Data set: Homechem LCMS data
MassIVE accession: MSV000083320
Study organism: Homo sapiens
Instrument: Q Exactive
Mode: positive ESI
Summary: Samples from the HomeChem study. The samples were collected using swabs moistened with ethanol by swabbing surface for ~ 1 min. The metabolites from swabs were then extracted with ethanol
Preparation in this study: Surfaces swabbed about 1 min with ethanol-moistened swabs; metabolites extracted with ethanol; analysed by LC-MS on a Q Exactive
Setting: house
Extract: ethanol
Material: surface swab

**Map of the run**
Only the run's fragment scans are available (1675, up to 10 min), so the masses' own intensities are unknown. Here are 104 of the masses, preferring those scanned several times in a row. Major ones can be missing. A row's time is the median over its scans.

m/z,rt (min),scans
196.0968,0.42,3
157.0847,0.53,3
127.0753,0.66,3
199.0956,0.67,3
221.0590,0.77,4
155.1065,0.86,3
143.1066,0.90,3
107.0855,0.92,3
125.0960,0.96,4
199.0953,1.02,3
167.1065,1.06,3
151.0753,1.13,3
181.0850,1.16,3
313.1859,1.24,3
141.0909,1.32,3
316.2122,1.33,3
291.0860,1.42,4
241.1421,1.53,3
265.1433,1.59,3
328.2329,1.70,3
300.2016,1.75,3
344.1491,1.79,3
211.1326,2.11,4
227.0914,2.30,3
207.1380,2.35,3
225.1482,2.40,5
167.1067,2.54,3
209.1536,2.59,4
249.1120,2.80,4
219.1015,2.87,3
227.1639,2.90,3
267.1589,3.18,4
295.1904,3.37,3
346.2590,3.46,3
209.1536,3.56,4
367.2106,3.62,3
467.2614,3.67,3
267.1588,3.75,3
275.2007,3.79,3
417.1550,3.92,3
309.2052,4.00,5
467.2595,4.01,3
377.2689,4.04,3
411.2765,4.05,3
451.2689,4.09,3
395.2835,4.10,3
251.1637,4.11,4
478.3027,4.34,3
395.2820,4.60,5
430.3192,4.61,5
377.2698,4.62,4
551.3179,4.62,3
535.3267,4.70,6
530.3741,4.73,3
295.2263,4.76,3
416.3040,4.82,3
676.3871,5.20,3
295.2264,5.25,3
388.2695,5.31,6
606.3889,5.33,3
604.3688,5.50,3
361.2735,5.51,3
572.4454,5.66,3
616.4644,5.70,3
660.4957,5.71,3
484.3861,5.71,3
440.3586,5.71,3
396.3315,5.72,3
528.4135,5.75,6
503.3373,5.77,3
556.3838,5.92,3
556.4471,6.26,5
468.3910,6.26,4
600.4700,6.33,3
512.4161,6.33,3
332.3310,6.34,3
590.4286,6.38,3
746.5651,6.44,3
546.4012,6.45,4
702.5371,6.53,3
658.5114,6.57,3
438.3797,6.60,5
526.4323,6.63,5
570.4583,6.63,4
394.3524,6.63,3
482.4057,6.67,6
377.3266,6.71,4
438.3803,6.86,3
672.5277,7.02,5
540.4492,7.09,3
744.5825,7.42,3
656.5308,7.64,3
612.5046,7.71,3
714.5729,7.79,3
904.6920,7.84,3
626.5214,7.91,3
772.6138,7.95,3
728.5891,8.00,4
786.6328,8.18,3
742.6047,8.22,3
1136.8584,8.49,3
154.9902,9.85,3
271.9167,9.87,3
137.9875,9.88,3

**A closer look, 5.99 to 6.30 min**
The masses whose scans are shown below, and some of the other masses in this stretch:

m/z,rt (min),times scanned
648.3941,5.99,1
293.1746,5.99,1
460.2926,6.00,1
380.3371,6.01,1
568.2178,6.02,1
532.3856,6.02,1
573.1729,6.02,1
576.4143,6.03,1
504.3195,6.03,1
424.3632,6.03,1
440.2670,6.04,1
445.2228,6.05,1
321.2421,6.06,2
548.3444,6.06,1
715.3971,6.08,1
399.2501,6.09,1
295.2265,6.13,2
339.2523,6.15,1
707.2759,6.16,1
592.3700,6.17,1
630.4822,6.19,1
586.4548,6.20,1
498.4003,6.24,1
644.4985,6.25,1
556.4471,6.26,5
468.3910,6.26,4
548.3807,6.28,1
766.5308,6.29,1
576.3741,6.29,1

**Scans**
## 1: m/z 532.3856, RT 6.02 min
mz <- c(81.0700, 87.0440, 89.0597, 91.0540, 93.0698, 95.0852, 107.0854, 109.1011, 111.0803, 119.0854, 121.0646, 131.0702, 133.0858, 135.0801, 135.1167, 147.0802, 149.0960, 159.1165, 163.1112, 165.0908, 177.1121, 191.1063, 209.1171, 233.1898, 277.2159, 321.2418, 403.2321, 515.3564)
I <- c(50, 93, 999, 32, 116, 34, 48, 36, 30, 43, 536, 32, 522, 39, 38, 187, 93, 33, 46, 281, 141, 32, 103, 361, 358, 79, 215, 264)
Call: Likely CC(C)(C)CC(C)(C)c1ccc(OCCOCCOCCOCCOCCOCCOCCO)cc1 (C28H50O8, [M+NH4]+). Estimated probability 0.73.
Candidates for C28H50O8 [M+NH4]+, with the chance of each:
CC(C)(C)CC(C)(C)c1ccc(OCCOCCOCCOCCOCCOCCOCCO)cc1 (0.73)
not listed (0.27)
Peaks:
515.3564: C28H51O8+
403.2321: C20H35O8+ (piece *c1ccc(OCCOCCOCCOCCOCCOCCOCCO)cc1)
277.2159: C18H29O2+ (piece *CCOCCOc1ccc(C(C)(C)CC(C)(C)C)cc1)
233.1898: C16H25O+ (piece *CCOc1ccc(C(C)(C)CC(C)(C)C)cc1)
209.1171: C12H17O3+
165.0908: C10H13O2+
163.1112: C11H15O+
149.0960: C10H13O+
147.0802: C10H11O+
121.0646: C8H9O+
119.0854: C9H11+
107.0854: C8H11+
93.0698: C7H9+
87.0440: C4H7O2+
81.0700: C6H9+

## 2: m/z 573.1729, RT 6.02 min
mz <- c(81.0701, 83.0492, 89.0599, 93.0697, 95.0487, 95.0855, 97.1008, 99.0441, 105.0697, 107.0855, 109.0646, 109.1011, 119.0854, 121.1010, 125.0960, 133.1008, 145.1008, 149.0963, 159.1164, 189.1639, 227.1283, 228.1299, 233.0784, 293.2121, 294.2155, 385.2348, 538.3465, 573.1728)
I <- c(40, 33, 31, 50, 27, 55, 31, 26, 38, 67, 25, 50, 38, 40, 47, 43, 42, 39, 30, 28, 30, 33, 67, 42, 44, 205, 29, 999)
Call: Ion C30H30NaO10+, likely [M+Na]+ of C30H30O10; structure open. This ion alone may not settle the call. Estimated probability 0.77.
Peaks:
573.1728: C30H30NaO10+ (precursor)
233.0784: C11H14NaO4+
227.1283: C12H19O4+
189.1639: C14H21+
159.1164: C12H15+
149.0963: C10H13O+
145.1008: C11H13+
133.1008: C10H13+
125.0960: C8H13O+
121.1010: C9H13+
119.0854: C9H11+
109.1011: C8H13+
109.0646: C7H9O+
107.0855: C8H11+
105.0697: C8H9+
99.0441: C5H7O2+
97.1008: C7H13+
95.0855: C7H11+
95.0487: C6H7O+
93.0697: C7H9+
89.0599: C4H9O2+
83.0492: C5H7O+
81.0701: C6H9+

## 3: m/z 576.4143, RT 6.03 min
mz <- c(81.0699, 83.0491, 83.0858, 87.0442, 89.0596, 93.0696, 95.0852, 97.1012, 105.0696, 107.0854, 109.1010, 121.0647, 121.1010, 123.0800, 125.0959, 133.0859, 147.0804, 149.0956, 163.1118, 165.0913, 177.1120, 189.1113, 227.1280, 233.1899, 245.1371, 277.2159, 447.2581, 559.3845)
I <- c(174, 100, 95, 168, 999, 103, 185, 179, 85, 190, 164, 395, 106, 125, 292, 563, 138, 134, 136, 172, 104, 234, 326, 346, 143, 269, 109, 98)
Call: Small ions: 165.0913 C10H13O2+, 163.1118 C11H15O+, 149.0956 C10H13O+, 133.0859 C6H13O3+, 125.0959 C8H13O+, 121.1010 C9H13+, 121.0647 C8H9O+, 109.1010 C8H13+, 107.0854 C8H11+, 105.0696 C8H9+, 97.1012 C7H13+, 95.0852 C7H11+, 93.0696 C7H9+, 89.0596 C4H9O2+, 87.0442 C4H7O2+, 83.0858 C6H11+, 83.0491 C5H7O+, 81.0699 C6H9+.

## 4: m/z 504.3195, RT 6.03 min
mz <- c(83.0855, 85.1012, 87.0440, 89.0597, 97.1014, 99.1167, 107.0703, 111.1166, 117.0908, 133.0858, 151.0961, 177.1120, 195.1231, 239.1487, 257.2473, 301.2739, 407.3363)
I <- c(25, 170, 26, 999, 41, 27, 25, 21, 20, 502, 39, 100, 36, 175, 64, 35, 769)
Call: [M+NH4]+ of C22H46O9S; probably C12-alkyl-5-ethoxy-sulfate, CCCCCCCCCCCCOCCOCCOCCOCCOCCOS(=O)(=O)O or a near isomer. Estimated probability 0.74.
Peaks:
407.3363: C22H47O6+
257.2473: C16H33O2+
239.1487: C10H23O6+
177.1120: C8H17O4+
133.0858: C6H13O3+
97.1014: C7H13+
89.0597: C4H9O2+
85.1012: C6H13+

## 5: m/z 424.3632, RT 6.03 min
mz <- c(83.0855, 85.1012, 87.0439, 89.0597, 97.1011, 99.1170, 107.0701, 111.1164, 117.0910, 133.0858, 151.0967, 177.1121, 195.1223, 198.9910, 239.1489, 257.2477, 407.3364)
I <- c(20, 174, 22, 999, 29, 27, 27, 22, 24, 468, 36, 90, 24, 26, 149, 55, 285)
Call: [M+NH4]+ of C22H46O6; probably Laureth-5, CCCCCCCCCCCCOCCOCCOCCOCCOCCO or a near isomer. Estimated probability 0.82.
Peaks:
407.3364: C22H47O6+
239.1489: C10H23O6+
85.1012: C6H13+

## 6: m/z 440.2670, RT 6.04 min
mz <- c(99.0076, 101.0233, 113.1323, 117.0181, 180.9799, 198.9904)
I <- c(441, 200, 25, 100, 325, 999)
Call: C20H38O7S, [M+NH4]+: Docusate or an isomer (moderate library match). CCC(CCCC)COC(=O)CC(C(=O)OCC(CC)CCCC)S(=O)(=O)O.
Peaks:
198.9904: C4H7O7S+
180.9799: C4H5O6S+
117.0181: C4H5O4+
101.0233: C4H5O3+
99.0076: C4H3O3+

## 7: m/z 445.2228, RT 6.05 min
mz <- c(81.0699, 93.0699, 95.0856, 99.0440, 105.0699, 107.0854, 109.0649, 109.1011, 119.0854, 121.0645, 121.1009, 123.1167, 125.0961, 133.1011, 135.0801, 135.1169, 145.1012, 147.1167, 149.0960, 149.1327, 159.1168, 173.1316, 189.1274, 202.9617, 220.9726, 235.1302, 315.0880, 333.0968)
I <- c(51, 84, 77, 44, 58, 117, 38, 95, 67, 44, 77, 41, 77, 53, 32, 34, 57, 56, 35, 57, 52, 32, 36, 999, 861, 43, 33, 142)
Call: Elutes with scan 6, and the two masses fit one molecule, C20H38O7S, as [M+NH4]+ there and [M+Na]+ here. [M+Na]+ of C20H38O7S; a weak lead is Docusate, CCCCC(CC)COC(=O)CC(C(=O)OCC(CC)CCCC)S(=O)(=O)O or something close to it. Estimated probability 0.62.
Candidates for C20H38O7S [M+Na]+, with the chance of each:
Docusate, CCCCC(CC)COC(=O)CC(C(=O)OCC(CC)CCCC)S(=O)(=O)O (0.31)
1,4-di(octan-3-yloxy)-1,4-dioxobutane-2-sulfonic acid, CCCCCC(CC)OC(=O)CC(C(=O)OC(CC)CCCCC)S(=O)(=O)O (0.05)
1,4-di(octan-2-yloxy)-1,4-dioxobutane-2-sulfonic acid, CCCCCCC(C)OC(=O)CC(C(=O)OC(C)CCCCCC)S(=O)(=O)O (0.04)
CCCCCC(C)(C)OC(=O)CC(C(=O)OC(C)(C)CCCCC)S(=O)(=O)O (0.04)
not listed (0.56)
Peaks:
333.0968: C12H22NaO7S+
235.1302: C12H20NaO3+
220.9726: C4H6NaO7S+
202.9617: C4H4NaO6S+
159.1168: C12H15+
149.1327: C11H17+
147.1167: C11H15+
145.1012: C11H13+
133.1011: C10H13+
125.0961: C8H13O+
123.1167: C9H15+
121.1009: C9H13+
121.0645: C8H9O+
119.0854: C9H11+
109.1011: C8H13+
107.0854: C8H11+
105.0699: C8H9+
99.0440: C5H7O2+
95.0856: C7H11+
93.0699: C7H9+
81.0699: C6H9+

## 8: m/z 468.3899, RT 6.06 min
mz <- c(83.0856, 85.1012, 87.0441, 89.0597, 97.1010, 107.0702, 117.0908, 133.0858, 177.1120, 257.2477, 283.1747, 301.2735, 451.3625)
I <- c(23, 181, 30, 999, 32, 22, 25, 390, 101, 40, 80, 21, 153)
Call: Ion C24H54NO7+, likely [M+NH4]+ of C24H50O7; structure open. Estimated probability 0.82. Likely class: Organooxygen compounds.
Candidates for C24H50O7 [M+NH4]+, with the chance of each:
Hexaethylene glycol monododecyl ether, CCCCCCCCCCCCOCCOCCOCCOCCOCCOCCO (0.38)
CCCCCCCCCCC(C)OCCOCCOCCOCCOCCOCCO (in silico) (0.05)
not listed (0.57)
Peaks:
451.3625: C24H51O7+
283.1747: C12H27O7+
85.1012: C6H13+

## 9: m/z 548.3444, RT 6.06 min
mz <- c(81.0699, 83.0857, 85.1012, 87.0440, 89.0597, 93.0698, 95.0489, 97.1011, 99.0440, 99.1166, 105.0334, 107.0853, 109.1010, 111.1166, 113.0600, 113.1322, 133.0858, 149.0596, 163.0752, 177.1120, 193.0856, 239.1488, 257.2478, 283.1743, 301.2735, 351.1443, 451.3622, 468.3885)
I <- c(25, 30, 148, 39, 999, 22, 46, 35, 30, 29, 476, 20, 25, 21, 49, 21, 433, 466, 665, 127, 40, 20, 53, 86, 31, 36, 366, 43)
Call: [M+NH4]+ of C24H50O10S; a weak lead is CCCCCCCCCCCCOCCOCCOCCOCCOCCOCCOS(=O)(=O)O or something close to it. Estimated probability 0.56.
Peaks:
451.3622: C24H51O7+
283.1743: C12H27O7+
257.2478: C16H33O2+
193.0856: C11H13O3+
177.1120: C8H17O4+
163.0752: C10H11O2+
149.0596: C9H9O2+
133.0858: C6H13O3+
113.0600: C6H9O2+
105.0334: C7H5O+
95.0489: C6H7O+
89.0597: C4H9O2+
85.1012: C6H13+

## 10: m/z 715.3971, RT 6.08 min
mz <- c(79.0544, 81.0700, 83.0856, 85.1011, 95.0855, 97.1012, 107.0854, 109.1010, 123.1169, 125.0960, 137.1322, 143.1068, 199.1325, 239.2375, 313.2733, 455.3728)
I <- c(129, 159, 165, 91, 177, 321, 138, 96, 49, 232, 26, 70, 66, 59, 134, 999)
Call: Small ions: 143.1068 C8H15O2+, 125.0960 C8H13O+, 109.1010 C8H13+, 107.0854 C8H11+, 97.1012 C7H13+, 95.0855 C7H11+, 85.1011 C6H13+, 83.0856 C6H11+, 81.0700 C6H9+, 79.0544 C6H7+. Formula candidates: C40H60O9P+ 0.24.

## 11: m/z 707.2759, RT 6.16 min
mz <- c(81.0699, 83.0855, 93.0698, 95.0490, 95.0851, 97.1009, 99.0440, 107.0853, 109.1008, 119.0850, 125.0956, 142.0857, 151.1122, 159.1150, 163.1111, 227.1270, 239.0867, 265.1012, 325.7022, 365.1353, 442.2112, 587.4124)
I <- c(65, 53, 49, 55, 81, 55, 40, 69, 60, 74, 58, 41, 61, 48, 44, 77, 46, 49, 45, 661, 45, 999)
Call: Small ions: 151.1122 C10H15O+, 119.0850 C9H11+, 109.1008 C8H13+, 107.0853 C8H11+, 97.1009 C7H13+, 95.0851 C7H11+, 95.0490 C6H7O+, 83.0855 C6H11+, 81.0699 C6H9+.

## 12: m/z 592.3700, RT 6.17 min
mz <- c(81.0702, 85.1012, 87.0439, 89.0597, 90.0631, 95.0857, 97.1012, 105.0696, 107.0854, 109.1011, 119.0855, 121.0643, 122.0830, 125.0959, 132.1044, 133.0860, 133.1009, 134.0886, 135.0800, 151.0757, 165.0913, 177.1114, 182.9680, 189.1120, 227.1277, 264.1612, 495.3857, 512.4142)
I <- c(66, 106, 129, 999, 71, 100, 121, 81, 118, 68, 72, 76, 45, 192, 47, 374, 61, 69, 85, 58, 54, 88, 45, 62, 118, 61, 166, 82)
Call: Ion C26H58NO11S+, likely [M+NH4]+ of C26H54O11S; structure open. Estimated probability 0.74.
Candidates for C26H54O11S [M+NH4]+, with the chance of each:
CCCCCCCCCCCCOCCOCCOCCOCCOCCOCCOCCOS(=O)(=O)O (0.47)
not listed (0.53)
Peaks:
227.1277: C12H19O4+
189.1120: C9H17O4+
177.1114: C8H17O4+
165.0913: C10H13O2+
151.0757: C9H11O2+
135.0800: C9H11O+
133.1009: C10H13+
133.0860: C6H13O3+
125.0959: C8H13O+
121.0643: C8H9O+
119.0855: C9H11+
109.1011: C8H13+
107.0854: C8H11+
105.0696: C8H9+
97.1012: C7H13+
95.0857: C7H11+
89.0597: C4H9O2+
87.0439: C4H7O2+
85.1012: C6H13+
81.0702: C6H9+

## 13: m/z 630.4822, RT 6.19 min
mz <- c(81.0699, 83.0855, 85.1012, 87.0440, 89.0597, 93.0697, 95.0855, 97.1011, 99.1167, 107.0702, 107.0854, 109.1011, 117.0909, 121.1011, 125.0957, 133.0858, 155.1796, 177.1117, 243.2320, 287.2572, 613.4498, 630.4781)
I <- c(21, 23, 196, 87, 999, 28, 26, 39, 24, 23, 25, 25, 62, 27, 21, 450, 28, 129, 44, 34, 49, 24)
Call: Tentative composition C31H68NO11+. Estimated probability 0.78. Likely class: Organooxygen compounds.
Peaks:
630.4781: C31H68NO11+ (precursor)
613.4498: C31H65O11+
243.2320: C15H31O2+
177.1117: C8H17O4+
133.0858: C6H13O3+
117.0909: C6H13O2+
89.0597: C4H9O2+
87.0440: C4H7O2+
85.1012: C6H13+

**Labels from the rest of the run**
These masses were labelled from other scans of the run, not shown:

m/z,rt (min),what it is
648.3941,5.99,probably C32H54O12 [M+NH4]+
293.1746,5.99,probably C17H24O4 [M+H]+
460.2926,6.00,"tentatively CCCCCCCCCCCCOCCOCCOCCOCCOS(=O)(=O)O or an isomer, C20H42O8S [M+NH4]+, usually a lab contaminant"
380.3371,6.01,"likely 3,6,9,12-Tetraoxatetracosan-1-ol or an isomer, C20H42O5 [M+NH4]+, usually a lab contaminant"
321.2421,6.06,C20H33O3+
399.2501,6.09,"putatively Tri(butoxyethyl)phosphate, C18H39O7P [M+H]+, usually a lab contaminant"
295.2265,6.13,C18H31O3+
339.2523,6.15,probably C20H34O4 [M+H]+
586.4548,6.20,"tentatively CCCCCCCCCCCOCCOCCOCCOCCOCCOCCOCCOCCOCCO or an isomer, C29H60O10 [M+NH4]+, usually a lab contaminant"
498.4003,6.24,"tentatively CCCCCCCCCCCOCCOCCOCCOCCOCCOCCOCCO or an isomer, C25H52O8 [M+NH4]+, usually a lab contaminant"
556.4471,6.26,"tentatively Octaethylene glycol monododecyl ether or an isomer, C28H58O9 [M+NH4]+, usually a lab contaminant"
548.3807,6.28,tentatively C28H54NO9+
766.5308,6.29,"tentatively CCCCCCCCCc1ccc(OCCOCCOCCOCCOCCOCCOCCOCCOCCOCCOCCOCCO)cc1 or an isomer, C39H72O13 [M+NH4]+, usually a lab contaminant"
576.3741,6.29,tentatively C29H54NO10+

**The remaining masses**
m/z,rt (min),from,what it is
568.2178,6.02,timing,probably [M+NH4]+ of the molecule that gives 573.1729 (C30H30O10)
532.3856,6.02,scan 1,"likely CC(C)(C)CC(C)(C)c1ccc(OCCOCCOCCOCCOCCOCCOCCO)cc1, C28H50O8 [M+NH4]+, usually a lab contaminant"
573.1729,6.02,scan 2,probably C30H30O10 [M+Na]+
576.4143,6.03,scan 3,unknown
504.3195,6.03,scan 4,"likely C12-alkyl-5-ethoxy-sulfate or an isomer, C22H46O9S [M+NH4]+, usually a lab contaminant"
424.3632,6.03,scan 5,"likely Laureth-5 or an isomer, C22H46O6 [M+NH4]+, usually a lab contaminant"
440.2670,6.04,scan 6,"tentatively Docusate or an isomer, C20H38O7S [M+NH4]+, usually a lab contaminant"
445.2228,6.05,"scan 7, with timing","probably [M+Na]+ of the molecule that gives 440.2670 (tentatively Docusate or an isomer), usually a lab contaminant"
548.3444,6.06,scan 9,"tentatively CCCCCCCCCCCCOCCOCCOCCOCCOCCOCCOS(=O)(=O)O or an isomer, C24H50O10S [M+NH4]+, usually a lab contaminant"
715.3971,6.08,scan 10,unknown
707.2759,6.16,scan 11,unknown
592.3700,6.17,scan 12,"probably C26H54O11S [M+NH4]+, in a PEG-type series, so probably a contaminant"
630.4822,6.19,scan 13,tentatively C31H68NO11+
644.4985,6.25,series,"probably a PEG-type polymer or detergent, one of a series 44.026 Da apart in neutral mass"
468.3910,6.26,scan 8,"probably C24H50O7 [M+NH4]+, in a PEG-type series, so probably a contaminant"

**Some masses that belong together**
- At 6.02 min, 2 masses probably come from one molecule, C30H30O10: 573.1729 [M+Na]+ and 568.2178 [M+NH4]+.
- At 6.04 min, 2 masses probably come from one molecule, tentatively Docusate or an isomer (C20H38O7S), usually a lab contaminant: 440.2670 [M+NH4]+ and 445.2228 [M+Na]+.